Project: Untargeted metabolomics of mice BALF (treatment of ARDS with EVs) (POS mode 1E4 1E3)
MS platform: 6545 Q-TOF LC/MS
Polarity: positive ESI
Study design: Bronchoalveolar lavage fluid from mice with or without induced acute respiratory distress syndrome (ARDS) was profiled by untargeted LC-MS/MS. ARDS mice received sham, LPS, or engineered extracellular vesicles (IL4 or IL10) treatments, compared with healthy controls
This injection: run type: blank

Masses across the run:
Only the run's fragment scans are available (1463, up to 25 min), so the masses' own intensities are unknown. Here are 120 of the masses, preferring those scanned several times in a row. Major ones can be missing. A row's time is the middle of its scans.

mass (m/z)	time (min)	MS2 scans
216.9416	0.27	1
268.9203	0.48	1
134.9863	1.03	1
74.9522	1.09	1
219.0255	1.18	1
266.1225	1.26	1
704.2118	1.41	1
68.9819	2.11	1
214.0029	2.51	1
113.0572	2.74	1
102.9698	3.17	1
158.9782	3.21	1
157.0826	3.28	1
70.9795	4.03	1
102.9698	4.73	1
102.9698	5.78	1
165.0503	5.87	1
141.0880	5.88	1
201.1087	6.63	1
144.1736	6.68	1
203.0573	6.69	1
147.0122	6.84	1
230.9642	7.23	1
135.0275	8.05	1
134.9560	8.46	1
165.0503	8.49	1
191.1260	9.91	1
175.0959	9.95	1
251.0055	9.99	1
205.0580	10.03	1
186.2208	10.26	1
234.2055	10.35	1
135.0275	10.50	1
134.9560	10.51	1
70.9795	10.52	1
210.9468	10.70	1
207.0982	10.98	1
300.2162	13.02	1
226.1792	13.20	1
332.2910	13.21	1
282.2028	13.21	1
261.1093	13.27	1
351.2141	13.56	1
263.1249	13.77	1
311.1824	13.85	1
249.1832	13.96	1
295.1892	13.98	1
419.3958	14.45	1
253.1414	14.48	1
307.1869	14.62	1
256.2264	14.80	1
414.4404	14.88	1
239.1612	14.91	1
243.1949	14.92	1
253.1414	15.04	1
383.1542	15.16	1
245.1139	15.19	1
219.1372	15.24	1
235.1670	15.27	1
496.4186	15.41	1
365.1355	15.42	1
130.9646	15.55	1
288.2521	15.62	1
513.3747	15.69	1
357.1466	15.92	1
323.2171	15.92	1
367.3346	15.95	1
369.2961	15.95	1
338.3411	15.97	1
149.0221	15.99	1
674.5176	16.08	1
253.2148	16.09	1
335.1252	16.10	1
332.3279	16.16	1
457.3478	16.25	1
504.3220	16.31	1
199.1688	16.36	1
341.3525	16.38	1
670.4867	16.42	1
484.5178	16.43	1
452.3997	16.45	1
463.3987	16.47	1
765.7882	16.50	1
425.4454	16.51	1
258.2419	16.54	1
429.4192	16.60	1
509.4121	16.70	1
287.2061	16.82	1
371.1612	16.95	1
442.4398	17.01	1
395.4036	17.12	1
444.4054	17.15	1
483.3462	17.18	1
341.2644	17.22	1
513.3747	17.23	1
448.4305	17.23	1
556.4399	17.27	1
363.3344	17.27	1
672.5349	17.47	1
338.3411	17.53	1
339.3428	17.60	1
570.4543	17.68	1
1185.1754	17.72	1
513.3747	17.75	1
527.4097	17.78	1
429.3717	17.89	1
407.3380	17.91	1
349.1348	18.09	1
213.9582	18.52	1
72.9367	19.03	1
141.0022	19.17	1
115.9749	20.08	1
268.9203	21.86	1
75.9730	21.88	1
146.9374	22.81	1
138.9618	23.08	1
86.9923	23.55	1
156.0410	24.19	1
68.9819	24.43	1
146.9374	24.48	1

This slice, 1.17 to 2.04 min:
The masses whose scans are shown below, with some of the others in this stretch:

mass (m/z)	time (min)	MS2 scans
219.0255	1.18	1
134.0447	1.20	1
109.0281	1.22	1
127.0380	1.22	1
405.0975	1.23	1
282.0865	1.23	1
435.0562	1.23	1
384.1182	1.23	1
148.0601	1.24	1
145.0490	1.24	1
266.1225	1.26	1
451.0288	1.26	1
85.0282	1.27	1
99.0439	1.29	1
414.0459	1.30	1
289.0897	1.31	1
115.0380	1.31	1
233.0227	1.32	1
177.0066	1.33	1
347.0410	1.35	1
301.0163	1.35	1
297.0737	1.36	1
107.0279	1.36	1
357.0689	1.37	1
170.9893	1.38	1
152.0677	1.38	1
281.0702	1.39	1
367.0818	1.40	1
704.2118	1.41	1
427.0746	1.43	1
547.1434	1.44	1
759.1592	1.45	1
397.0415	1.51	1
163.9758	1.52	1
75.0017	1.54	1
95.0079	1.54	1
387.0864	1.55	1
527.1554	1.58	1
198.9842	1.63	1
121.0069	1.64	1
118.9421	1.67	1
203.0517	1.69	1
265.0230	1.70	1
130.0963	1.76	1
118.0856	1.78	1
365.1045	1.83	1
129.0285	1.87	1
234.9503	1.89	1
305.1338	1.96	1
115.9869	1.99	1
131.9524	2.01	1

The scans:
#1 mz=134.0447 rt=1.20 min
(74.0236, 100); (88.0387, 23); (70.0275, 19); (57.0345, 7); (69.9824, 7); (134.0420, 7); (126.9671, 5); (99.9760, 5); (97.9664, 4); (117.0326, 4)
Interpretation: Neutral losses: CH2O2 to 88.0387, C2H4O2 to 74.0236, CH2O2 + H2O to 70.0275. Tentative formulas, best first: C4H8NO4+ 0.90. The first would be C4H7NO4 as [M+H]+. Under C4H8NO4+: assigned ions: 88.0387 C3H6NO2+, 74.0236 C2H4NO2+, 70.0275 C3H4NO+, 57.0345 C3H5O+. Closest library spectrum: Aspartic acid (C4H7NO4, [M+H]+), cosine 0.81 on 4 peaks; too weak to name it.

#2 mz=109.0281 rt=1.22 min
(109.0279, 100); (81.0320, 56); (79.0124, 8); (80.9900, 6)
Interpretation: Ion C6H5O2+, likely [M+H]+ of C6H4O2; structure open. Confidence 0.76.
Annotated peaks: 81.0320: C5H5O+ (CO lost); 109.0279: precursor
Ranked candidates for C6H4O2 [M+H]+: 0.41 1,4-benzoquinone, O=C1C=CC(=O)C=C1; 0.07 1,2-Benzoquinone, O=C1C=CC=CC1=O; 0.52 not listed

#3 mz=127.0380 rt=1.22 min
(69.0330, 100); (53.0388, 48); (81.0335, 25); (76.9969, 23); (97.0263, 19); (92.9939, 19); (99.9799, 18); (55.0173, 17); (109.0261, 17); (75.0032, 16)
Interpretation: The ion is C6H7O3+. This scan alone may not settle the call. Confidence 0.96.
Annotated peaks: 53.0388: C4H5+ (C2H2O3 lost); 55.0173: C3H3O+ (C3H4O2 lost); 69.0330: C4H5O+ (C2H2O2 lost); 81.0335: C5H5O+ (CH2O2 lost)

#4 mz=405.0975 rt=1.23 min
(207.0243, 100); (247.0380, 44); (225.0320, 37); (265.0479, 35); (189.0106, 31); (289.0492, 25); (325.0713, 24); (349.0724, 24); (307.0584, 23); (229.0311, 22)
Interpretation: Neutral losses: C6H12O6 to 225.0320. Tentative formulas, best first: C15H21N2O9S+ 0.11.

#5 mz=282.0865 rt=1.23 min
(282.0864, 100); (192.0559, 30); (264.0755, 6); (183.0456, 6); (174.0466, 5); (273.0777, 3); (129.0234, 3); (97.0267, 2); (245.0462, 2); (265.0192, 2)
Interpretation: Neutral losses: H2O to 264.0755. Tentative formulas, best first: C15H12N3O3+ 0.19.

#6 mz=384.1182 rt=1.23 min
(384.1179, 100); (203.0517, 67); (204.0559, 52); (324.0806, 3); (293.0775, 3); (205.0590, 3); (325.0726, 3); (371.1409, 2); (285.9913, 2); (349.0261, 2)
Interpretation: Neutral losses: C6H12O6 to 204.0559.

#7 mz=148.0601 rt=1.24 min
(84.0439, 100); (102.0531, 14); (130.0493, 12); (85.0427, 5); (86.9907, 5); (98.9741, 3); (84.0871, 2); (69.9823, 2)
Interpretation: Best structure, with high confidence: glutamic acid, NC(CCC(=O)O)C(=O)O (C5H9NO4, [M+H]+). Confidence 0.92.
Annotated peaks: 84.0439: C4H6NO+ (CH2O2 + H2O lost); 130.0493: C5H8NO3+ (H2O lost)
Ranked candidates for C5H9NO4 [M+H]+: 0.92 glutamic acid, NC(CCC(=O)O)C(=O)O; 0.08 not listed

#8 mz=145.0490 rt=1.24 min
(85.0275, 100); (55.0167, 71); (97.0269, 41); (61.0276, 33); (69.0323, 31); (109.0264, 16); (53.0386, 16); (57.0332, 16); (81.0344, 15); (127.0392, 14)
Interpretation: The ion is C6H9O4+. Confidence 1.00.
Annotated peaks: 53.0386: C4H5+ (C2H4O4 lost); 55.0167: C3H3O+ (C3H6O3 lost); 57.0332: C3H5O+ (C3H4O3 lost); 61.0276: C2H5O2+ (C4H4O2 lost); 69.0323: C4H5O+ (C2H4O3 lost); 81.0344: C5H5O+ (CH2O2 + H2O lost); 85.0275: C4H5O2+ (C2H4O2 lost); 97.0269: C5H5O2+ (CH4O2 lost); 127.0392: C6H7O3+ (H2O lost)

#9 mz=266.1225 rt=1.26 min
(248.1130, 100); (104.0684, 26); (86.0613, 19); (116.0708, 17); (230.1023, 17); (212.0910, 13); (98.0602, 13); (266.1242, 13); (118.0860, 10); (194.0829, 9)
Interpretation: Ion C10H20NO7+, likely [M+H]+ of C10H19NO7; structure open. Confidence 0.94. Likely class: Carboxylic acids and derivatives.
Annotated peaks: 86.0613: C4H8NO+; 98.0602: C5H8NO+; 116.0708: C5H10NO2+; 118.0860: C5H12NO2+; 194.0829: C10H12NO3+; 212.0910: C10H14NO4+ (3 H2O lost); 230.1023: C10H16NO5+ (2 H2O lost); 248.1130: C10H18NO6+ (H2O lost); 266.1242: precursor
Ranked candidates for C10H19NO7 [M+H]+: 0.30 1-[(3-carboxypropyl)amino]-1-deoxy-fructofuranose, O=C(O)CCCNCC1(O)OC(CO)C(O)C1O; 0.09 O=C(O)CCCNCC1(O)OCC(O)C(O)C1O; 0.06 O=C(O)CCCNC1C(O)OC(CO)C(O)C1O; 0.04 O=C(O)CCCNCC(=O)C(O)C(O)C(O)CO; 0.03 O=C(O)CCCNCC1OC(O)(CO)C(O)C1O; 0.48 not listed

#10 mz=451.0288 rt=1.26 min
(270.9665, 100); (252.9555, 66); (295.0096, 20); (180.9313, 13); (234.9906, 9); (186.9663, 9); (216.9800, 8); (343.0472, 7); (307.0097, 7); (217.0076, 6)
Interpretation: Reads as inorganic or metal-containing ion. Confidence 0.80.

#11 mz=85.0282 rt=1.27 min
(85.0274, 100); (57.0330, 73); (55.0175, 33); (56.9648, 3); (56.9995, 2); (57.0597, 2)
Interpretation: The ion is C4H5O2+. May be an in-source fragment. Confidence 0.99.
Annotated peaks: 55.0175: C3H3O+ (CH2O lost); 57.0330: C3H5O+ (CO lost); 85.0274: precursor

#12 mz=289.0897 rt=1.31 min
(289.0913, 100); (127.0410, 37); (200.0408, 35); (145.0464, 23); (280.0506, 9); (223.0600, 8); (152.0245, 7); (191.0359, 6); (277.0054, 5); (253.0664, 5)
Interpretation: The ion at 145.0464 would be the monomer if this is a proton-bound dimer. Neutral losses: 2 H2O to 253.0664.

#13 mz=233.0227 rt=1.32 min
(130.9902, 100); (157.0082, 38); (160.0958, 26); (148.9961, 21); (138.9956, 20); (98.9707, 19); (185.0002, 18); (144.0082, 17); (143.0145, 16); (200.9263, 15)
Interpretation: Tentative formulas, best first: C7H9N2O5S+ 0.22.

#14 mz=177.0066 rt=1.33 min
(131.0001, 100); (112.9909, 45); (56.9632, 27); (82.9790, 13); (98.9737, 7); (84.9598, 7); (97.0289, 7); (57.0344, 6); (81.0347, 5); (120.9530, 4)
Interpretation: Reads as calcium adduct ion (CaC4H9O5+). Confidence 0.88.

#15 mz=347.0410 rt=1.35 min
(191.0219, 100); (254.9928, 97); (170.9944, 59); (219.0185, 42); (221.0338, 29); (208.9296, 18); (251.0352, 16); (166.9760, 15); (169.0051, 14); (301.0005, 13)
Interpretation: Neutral losses: C2H6O to 301.0005, C6H12O6 to 166.9760.

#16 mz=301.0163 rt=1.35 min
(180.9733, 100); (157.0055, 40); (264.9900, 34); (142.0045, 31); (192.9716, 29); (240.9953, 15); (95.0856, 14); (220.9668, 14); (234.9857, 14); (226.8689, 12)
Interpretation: Neutral losses: C2H4O2 to 240.9953. Tentative formulas, best first: C10H12ClFKN2O3+ 0.08.

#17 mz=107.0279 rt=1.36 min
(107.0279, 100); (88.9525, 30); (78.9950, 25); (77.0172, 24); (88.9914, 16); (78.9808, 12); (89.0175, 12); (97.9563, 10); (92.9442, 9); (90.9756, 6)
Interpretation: Neutral losses: H2O to 89.0175, CH2O to 77.0172.

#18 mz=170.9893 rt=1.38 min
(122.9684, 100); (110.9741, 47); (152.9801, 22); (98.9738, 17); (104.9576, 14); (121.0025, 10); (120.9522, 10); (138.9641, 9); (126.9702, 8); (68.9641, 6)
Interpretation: Reads as inorganic or metal-containing ion. Confidence 0.80.

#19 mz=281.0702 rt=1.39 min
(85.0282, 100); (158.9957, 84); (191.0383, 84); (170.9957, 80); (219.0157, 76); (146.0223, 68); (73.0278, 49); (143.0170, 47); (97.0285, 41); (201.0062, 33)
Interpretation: Reads as calcium adduct ion (CaC12H17O5+). Confidence 0.55.

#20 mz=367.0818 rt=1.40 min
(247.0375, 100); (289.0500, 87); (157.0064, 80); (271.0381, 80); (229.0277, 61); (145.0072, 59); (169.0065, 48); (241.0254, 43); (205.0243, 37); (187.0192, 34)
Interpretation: Neutral losses: C6H12O6 to 187.0192. Tentative formulas, best first: C12H19N2O9S+ 0.31.

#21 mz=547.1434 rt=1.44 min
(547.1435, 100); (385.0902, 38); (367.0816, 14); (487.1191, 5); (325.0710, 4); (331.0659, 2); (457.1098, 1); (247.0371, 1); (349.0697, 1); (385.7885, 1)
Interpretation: The ion is C26H27O13+. Confidence 0.99.
Annotated peaks: 325.0710: C18H13O6+; 331.0659: C13H15O10+; 367.0816: C20H15O7+; 385.0902: C20H17O8+; 487.1191: C24H23O11+ (C2H4O2 lost); 547.1435: precursor

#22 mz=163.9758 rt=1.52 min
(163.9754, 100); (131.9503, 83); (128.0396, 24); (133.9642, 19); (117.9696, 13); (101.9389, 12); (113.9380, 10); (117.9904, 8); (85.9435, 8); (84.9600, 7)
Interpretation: Neutral losses: CH2O to 133.9642, CH4O to 131.9503, CH2O2 to 117.9696.

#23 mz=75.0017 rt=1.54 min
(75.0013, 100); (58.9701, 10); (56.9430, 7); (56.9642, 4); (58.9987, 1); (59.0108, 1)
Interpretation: Reads as inorganic or metal-containing ion. Confidence 0.80.

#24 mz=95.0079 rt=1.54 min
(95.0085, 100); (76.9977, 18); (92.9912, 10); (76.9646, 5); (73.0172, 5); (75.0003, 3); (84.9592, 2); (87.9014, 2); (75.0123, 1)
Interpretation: Neutral losses: H2O to 76.9977, HF to 75.0003.

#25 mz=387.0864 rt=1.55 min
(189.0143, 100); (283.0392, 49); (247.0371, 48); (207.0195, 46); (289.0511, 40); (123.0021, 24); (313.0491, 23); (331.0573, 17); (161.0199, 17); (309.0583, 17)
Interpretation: Neutral losses: C6H12O6 to 207.0195. Tentative formulas, best first: C15H19N2O8S+ 0.26.

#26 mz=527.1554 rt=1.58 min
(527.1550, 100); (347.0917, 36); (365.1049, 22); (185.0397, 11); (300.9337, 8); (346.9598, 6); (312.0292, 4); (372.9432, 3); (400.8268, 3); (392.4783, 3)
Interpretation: The ion is C18H32NaO16+. Confidence 0.96. Likely class: Organooxygen compounds. This scan alone may not settle the call.
Annotated peaks: 347.0917: C12H20NaO10+; 365.1049: C12H22NaO11+; 527.1550: precursor

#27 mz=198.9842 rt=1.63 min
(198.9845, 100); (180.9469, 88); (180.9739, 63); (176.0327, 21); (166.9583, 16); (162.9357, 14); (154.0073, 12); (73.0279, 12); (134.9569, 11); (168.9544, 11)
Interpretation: Reads as inorganic or metal-containing ion. Confidence 0.80.

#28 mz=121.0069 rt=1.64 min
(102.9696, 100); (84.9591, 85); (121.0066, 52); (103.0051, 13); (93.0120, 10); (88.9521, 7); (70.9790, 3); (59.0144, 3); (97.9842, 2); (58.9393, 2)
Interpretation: Reads as inorganic or metal-containing ion. Confidence 0.80.

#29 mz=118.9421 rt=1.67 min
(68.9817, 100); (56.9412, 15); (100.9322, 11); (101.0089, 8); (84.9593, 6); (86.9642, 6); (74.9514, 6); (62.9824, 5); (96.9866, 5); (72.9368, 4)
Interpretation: Reads as inorganic or metal-containing ion. Confidence 0.80.

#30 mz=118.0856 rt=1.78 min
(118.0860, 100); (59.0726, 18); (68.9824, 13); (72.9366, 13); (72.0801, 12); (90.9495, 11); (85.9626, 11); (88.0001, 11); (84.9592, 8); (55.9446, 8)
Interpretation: The ion is C5H12NO2+. This scan alone may not settle the call.

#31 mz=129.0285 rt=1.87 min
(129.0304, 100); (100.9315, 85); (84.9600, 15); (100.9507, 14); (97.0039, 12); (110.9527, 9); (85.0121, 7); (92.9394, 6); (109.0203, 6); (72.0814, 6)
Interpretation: Reads as inorganic or metal-containing ion. Confidence 0.80.

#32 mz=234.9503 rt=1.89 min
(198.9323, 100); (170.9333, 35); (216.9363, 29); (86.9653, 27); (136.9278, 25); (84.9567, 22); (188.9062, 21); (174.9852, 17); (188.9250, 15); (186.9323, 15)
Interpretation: Neutral losses: C2H6O to 188.9062, CH2O2 + H2O to 170.9333.

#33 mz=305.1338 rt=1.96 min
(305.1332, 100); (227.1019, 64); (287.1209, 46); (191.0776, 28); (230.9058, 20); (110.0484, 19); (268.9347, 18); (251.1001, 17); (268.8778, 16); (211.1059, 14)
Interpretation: Neutral losses: H2O to 287.1209, 3 H2O to 251.1001. Tentative formulas, best first: C12H21N2O7+ 0.41.

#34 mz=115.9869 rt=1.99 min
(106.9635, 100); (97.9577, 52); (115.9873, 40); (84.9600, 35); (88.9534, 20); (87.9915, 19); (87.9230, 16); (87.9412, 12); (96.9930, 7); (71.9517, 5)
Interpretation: Reads as inorganic or metal-containing ion. Confidence 0.80.

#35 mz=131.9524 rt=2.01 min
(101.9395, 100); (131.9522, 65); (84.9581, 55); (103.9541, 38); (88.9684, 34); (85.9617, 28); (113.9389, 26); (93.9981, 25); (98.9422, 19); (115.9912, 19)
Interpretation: Reads as inorganic or metal-containing ion. Confidence 0.80.

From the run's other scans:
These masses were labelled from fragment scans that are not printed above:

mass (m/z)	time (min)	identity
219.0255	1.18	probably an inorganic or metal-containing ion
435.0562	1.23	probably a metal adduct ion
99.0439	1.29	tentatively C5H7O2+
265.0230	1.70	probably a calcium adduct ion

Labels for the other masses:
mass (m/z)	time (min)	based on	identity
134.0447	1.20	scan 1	unknown
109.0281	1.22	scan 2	probably C6H4O2 [M+H]+
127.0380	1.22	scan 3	probably C6H7O3+
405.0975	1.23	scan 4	unknown
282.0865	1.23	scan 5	unknown
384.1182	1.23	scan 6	unknown
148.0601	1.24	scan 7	glutamic acid, C5H9NO4 [M+H]+
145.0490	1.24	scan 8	C6H9O4+
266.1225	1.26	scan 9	probably C10H19NO7 [M+H]+
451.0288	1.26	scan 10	probably an inorganic or metal-containing ion
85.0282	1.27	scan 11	C4H5O2+
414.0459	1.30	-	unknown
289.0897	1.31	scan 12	unknown
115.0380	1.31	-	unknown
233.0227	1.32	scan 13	unknown
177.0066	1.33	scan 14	probably a calcium adduct ion
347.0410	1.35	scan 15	unknown
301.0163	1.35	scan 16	unknown
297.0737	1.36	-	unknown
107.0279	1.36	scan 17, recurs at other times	unknown (perhaps background, or a peak's tail)
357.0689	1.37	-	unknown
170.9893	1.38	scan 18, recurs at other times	probably an inorganic or metal-containing ion (perhaps background, or a peak's tail)
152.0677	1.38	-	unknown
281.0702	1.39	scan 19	probably a calcium adduct ion
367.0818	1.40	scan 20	unknown
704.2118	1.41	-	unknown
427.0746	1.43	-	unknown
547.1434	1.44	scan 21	C26H27O13+
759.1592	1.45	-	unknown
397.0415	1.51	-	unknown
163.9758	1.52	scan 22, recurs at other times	unknown (perhaps background, or a peak's tail)
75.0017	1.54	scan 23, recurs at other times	probably an inorganic or metal-containing ion (perhaps background, or a peak's tail)
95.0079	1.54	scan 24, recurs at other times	unknown (perhaps background, or a peak's tail)
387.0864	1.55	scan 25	unknown
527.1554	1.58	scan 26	probably C18H32NaO16+
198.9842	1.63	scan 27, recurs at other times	probably an inorganic or metal-containing ion (perhaps background, or a peak's tail)
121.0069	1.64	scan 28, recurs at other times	probably an inorganic or metal-containing ion (perhaps background, or a peak's tail)
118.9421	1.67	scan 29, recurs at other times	probably an inorganic or metal-containing ion (perhaps background, or a peak's tail)
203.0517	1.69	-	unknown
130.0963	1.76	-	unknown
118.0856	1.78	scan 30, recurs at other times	probably C5H12NO2+ (perhaps background, or a peak's tail)
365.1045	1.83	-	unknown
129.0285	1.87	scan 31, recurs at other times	probably an inorganic or metal-containing ion (perhaps background, or a peak's tail)
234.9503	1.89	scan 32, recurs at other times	unknown (perhaps background, or a peak's tail)
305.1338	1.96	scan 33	unknown
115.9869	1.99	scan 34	probably an inorganic or metal-containing ion
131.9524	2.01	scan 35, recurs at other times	probably an inorganic or metal-containing ion (perhaps background, or a peak's tail)